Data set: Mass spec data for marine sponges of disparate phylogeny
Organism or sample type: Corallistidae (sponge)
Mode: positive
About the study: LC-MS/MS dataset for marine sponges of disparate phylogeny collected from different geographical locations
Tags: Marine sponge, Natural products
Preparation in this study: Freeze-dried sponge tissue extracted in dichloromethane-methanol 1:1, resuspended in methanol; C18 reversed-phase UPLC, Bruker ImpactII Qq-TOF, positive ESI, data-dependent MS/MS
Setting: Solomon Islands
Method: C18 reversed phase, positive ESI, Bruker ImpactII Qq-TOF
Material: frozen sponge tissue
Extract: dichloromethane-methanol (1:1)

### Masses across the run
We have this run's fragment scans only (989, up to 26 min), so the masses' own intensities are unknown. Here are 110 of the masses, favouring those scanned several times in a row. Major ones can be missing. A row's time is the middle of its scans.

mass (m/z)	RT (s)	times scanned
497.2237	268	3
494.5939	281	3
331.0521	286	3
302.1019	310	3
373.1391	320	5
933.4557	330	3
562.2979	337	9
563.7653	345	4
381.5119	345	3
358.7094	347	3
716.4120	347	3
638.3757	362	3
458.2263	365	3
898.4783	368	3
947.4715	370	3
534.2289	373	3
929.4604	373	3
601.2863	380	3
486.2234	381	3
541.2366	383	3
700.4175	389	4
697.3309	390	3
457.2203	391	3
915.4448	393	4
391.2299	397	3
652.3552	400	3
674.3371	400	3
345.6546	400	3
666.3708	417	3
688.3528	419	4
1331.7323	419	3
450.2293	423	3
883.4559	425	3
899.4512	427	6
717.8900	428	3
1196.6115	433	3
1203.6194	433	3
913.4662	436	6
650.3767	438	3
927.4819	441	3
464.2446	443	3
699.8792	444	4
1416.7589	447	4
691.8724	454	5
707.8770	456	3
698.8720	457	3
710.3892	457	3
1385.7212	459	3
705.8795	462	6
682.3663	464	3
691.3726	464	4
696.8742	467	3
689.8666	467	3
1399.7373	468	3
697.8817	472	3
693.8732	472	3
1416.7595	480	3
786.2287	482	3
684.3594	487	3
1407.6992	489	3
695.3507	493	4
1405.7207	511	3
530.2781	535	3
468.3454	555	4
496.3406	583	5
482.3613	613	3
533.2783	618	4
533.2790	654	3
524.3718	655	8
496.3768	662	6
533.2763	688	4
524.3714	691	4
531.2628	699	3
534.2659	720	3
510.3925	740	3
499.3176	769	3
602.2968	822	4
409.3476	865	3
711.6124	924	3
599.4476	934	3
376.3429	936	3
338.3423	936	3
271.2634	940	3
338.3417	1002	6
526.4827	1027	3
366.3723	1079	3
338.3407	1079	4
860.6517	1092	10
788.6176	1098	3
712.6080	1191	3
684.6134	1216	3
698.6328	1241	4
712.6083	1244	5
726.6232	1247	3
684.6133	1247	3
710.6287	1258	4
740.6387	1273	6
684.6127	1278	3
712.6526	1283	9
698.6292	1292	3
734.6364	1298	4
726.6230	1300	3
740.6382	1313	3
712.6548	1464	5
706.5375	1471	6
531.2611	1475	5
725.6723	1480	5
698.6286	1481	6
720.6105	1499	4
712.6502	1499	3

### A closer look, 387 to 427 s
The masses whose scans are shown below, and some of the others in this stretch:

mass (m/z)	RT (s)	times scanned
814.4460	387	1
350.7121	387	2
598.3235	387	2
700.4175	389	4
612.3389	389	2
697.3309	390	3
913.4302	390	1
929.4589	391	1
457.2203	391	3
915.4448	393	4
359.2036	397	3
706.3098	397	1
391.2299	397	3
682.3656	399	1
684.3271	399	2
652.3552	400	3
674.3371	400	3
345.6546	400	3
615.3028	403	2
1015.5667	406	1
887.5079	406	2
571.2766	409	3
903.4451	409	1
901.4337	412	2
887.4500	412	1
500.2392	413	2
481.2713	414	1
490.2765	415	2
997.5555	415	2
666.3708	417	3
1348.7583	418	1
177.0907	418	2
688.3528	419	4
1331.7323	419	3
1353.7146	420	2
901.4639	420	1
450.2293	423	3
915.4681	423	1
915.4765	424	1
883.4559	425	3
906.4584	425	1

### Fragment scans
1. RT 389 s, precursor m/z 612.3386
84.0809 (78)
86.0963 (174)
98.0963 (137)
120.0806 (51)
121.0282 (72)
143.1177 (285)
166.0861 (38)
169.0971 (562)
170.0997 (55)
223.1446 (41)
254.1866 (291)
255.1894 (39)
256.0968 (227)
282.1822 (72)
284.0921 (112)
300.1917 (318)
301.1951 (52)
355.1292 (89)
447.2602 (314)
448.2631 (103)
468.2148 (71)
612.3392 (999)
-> C32H46N5O7+; most likely C32H45N5O7 as [M+H]+. No structure assigned. (p = 0.94). Likely class: Carboxylic acids and derivatives.
Peak assignments: 612.3392 = C32H46N5O7+ (precursor) | 447.2602 = C23H35N4O5+ | 355.1292 = C19H19N2O5+ | 300.1917 = C14H26N3O4+ | 282.1822 = C14H24N3O3+ | 256.0968 = C15H14NO3+ | 254.1866 = C13H24N3O2+ | 223.1446 = C12H19N2O2+ | 169.0971 = C8H13N2O2+ | 166.0861 = C9H12NO2+ | 143.1177 = C7H15N2O+ | 121.0282 = C7H5O2+ | 120.0806 = C8H10N+ | 98.0963 = C6H12N+ | 86.0963 = C5H12N+ | 84.0809 = C5H10N+

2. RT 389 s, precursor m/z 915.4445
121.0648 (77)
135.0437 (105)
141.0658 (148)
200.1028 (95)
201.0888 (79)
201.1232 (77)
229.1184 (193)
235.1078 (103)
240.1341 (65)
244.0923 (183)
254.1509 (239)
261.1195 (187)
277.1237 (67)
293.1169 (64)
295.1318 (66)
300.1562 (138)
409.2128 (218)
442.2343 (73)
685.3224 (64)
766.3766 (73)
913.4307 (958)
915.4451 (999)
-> Small ions: 141.0658 C6H9N2O2+.

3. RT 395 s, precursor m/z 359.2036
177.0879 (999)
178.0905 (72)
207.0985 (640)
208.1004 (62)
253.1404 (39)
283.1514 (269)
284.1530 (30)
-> The ion is C14H27N6O5+. (p = 0.97). Likely class: Organonitrogen compounds.
Peak assignments: 283.1514 = C11H19N6O3+ (C3H8O2 lost) | 207.0985 = C7H15N2O5+

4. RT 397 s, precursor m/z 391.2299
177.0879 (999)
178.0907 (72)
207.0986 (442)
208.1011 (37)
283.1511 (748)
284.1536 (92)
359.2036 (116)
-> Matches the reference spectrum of Hexa(methoxymethyl)melamine. Formula C15H30N6O6, ion [M+H]+, structure COCN(COC)c1nc(N(COC)COC)nc(N(COC)COC)n1. (Organonitrogen compounds).
Peak assignments: 359.2036 = C14H27N6O5+ (CH4O lost) | 283.1511 = C13H21N3O4+•

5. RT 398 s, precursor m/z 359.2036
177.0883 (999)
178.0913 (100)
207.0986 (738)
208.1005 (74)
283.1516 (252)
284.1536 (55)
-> The ion is C14H27N6O5+. (p = 0.97). Likely class: Organonitrogen compounds.
Peak assignments: 283.1516 = C11H19N6O3+ (C3H8O2 lost) | 207.0986 = C7H15N2O5+

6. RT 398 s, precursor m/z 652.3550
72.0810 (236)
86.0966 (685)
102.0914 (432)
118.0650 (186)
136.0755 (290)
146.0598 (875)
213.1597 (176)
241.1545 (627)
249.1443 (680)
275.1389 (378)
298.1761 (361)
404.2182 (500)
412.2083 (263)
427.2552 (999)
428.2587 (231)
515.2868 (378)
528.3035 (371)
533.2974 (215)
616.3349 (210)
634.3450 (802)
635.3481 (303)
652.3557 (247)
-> Mass differences fit H2O to 634.3450, 2 H2O to 616.3349. Small ions: 118.0650 C8H8N+, 86.0966 C5H12N+, 72.0810 C4H10N+. Possible markers: 86.0966 (leucine or isoleucine immonium).

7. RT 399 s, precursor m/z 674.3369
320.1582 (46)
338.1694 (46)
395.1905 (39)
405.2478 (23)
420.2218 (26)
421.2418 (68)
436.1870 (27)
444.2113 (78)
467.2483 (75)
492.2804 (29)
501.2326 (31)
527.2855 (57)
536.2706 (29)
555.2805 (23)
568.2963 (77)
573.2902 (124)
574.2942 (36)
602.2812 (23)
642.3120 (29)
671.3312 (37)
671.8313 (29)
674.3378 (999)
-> Mass differences fit CH4O to 642.3120.

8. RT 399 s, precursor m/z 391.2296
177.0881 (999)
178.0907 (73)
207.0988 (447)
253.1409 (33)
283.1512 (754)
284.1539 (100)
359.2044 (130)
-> Putatively Hexa(methoxymethyl)melamine (C15H30N6O6, [M+H]+): O(C)CN(COC)c1nc(N(COC)COC)nc(N(COC)COC)n1. Belongs to Organic nitrogen compounds > Organonitrogen compounds.
Peak assignments: 359.2044 = C14H27N6O5+ (CH4O lost) | 283.1512 = C13H21N3O4+• | 253.1409 = C9H21N2O6+

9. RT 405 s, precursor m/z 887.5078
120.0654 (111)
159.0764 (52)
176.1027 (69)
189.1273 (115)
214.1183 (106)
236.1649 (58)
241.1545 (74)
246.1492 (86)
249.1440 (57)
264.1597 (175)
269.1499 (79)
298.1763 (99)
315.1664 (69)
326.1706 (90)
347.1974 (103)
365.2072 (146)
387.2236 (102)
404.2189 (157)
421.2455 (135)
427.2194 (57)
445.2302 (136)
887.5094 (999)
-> Small ions: 159.0764 C6H11N2O3+, 120.0654 C4H10NO3+.

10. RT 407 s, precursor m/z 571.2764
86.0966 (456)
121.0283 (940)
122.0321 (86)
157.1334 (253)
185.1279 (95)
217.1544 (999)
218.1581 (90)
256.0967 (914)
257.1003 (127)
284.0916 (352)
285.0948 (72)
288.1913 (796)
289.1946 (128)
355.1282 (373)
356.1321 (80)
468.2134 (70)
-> Small ions: 86.0966 C5H12N+. Possible markers: 86.0966 (leucine or isoleucine immonium). Ranked ion formulas (unconfirmed): C29H39N4O8+ 0.17.

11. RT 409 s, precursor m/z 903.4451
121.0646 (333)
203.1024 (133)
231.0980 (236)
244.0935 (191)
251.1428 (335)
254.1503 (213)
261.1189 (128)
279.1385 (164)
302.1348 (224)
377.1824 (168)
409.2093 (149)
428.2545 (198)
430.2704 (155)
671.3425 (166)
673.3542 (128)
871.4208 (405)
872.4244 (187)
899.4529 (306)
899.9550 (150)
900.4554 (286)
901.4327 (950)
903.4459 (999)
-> Mass differences fit CH4O to 871.4208.

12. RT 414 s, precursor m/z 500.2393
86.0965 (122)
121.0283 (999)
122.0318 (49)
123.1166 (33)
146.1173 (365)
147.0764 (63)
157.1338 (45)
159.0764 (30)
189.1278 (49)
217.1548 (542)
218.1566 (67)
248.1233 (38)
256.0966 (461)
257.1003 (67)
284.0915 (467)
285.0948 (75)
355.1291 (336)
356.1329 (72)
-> Small ions: 147.0764 C5H11N2O3+, 86.0965 C5H12N+. Ranked ion formulas (unconfirmed): C26H34N3O7+ 0.13.

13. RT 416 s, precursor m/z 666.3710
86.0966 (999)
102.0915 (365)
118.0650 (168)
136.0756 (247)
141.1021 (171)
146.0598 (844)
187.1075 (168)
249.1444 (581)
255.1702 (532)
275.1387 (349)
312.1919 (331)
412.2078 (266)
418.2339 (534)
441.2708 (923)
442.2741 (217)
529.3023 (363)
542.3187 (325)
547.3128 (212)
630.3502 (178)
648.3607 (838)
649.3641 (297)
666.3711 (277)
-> Mass differences fit H2O to 648.3607, 2 H2O to 630.3502. Small ions: 118.0650 C8H8N+, 86.0966 C5H12N+. Possible markers: 86.0966 (leucine or isoleucine immonium).

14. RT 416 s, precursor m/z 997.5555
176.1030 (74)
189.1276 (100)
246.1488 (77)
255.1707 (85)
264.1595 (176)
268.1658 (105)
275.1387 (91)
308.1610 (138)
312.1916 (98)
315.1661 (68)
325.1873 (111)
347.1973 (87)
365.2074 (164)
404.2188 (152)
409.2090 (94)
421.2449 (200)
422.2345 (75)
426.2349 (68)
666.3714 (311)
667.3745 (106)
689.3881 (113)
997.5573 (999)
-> Unassigned.

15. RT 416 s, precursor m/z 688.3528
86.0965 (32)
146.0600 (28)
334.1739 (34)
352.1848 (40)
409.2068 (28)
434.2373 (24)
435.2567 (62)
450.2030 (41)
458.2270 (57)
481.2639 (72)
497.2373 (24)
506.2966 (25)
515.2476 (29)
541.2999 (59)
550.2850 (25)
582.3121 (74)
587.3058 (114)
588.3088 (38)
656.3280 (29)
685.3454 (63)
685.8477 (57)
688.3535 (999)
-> Mass differences fit CH4O to 656.3280. Small ions: 86.0965 C5H12N+. Possible markers: 86.0965 (leucine or isoleucine immonium).

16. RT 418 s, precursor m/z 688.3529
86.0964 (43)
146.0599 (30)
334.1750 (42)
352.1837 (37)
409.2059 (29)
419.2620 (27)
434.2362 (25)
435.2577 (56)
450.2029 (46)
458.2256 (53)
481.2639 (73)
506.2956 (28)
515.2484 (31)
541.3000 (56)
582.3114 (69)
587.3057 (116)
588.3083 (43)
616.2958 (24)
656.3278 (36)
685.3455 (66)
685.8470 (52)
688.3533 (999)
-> Mass differences fit CH4O to 656.3278. Small ions: 86.0964 C5H12N+. Possible markers: 86.0964 (leucine or isoleucine immonium).

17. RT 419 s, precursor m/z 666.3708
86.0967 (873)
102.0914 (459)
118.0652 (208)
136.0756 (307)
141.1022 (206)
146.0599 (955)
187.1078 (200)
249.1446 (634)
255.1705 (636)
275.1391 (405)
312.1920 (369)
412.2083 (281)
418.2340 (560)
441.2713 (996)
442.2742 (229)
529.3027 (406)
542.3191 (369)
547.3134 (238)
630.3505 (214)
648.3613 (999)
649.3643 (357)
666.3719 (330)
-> Mass differences fit H2O to 648.3613, 2 H2O to 630.3505. Small ions: 118.0652 C8H8N+, 86.0967 C5H12N+. Possible markers: 86.0967 (leucine or isoleucine immonium).

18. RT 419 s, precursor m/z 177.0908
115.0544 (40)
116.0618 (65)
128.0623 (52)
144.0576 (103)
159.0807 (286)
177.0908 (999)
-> C11H13O2+; most likely C11H12O2 as [M+H]+. No structure assigned. (p = 0.99).
Peak assignments: 177.0908 = C11H13O2+ (precursor) | 159.0807 = C11H11O+ (H2O lost) | 144.0576 = C10H8O+• | 128.0623 = C10H8+• | 116.0618 = C9H8+• | 115.0544 = C9H7+ (C2H6O2 lost)
Structure candidates for C11H12O2 [M+H]+, most likely first: 4-(4-methoxyphenyl)but-3-en-2-one, COc1ccc(C=CC(C)=O)cc1: 0.12 | 6-Methoxy-1-tetralone, COc1ccc2c(c1)CCCC2=O: 0.04 | not listed: 0.84

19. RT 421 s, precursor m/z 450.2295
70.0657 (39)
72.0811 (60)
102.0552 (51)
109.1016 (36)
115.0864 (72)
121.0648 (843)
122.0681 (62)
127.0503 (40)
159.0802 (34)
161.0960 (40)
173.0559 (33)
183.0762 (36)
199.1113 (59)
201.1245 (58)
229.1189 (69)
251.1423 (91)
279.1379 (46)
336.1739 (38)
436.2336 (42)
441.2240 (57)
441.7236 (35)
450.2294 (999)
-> Small ions: 115.0864 C5H11N2O+, 102.0552 C4H8NO2+, 72.0811 C4H10N+.

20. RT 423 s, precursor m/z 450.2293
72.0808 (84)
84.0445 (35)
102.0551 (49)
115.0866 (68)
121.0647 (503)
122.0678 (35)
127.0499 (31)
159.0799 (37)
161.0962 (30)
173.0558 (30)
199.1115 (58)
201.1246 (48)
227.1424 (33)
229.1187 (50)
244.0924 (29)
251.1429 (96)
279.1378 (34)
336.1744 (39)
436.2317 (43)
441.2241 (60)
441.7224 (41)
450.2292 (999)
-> Small ions: 127.0499 C5H7N2O2+, 115.0866 C5H11N2O+, 102.0551 C4H8NO2+, 84.0445 C4H6NO+, 72.0808 C4H10N+.

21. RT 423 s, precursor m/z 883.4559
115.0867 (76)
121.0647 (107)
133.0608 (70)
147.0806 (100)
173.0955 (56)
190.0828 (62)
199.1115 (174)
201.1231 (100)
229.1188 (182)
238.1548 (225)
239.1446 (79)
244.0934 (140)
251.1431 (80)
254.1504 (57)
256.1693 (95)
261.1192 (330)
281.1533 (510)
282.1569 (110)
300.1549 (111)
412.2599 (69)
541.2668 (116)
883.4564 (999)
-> Small ions: 115.0867 C5H11N2O+.

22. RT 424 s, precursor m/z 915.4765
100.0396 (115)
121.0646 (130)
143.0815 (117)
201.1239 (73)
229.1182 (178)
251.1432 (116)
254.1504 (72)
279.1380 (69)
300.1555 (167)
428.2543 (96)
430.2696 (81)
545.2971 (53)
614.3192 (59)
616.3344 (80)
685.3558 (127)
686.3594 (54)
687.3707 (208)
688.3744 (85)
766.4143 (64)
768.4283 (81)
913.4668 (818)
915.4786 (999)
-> Small ions: 143.0815 C6H11N2O2+, 100.0396 C4H6NO2+.

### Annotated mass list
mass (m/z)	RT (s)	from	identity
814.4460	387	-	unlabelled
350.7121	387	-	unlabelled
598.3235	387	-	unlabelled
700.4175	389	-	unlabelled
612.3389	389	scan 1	probably C32H45N5O7 [M+H]+
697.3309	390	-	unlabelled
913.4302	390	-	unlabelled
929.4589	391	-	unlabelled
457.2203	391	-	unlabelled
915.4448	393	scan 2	unlabelled
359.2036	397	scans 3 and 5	C14H27N6O5+
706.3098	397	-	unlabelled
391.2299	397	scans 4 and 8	putatively Hexa(methoxymethyl)melamine, C15H30N6O6 [M+H]+, usually a lab contaminant
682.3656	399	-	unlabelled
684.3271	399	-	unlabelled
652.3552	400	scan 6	unlabelled
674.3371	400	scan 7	unlabelled
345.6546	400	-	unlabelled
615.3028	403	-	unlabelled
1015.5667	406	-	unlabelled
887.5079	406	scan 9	unlabelled
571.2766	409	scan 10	unlabelled
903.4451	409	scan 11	unlabelled
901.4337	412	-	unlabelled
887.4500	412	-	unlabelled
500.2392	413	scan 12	unlabelled
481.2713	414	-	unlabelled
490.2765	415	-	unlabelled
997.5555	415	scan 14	unlabelled
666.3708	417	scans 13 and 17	unlabelled
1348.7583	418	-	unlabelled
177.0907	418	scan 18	probably C11H12O2 [M+H]+
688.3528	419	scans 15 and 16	unlabelled
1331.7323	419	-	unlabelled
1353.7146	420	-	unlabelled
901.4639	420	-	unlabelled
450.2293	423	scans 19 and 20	unlabelled
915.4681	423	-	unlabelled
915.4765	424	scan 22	unlabelled
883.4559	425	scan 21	unlabelled
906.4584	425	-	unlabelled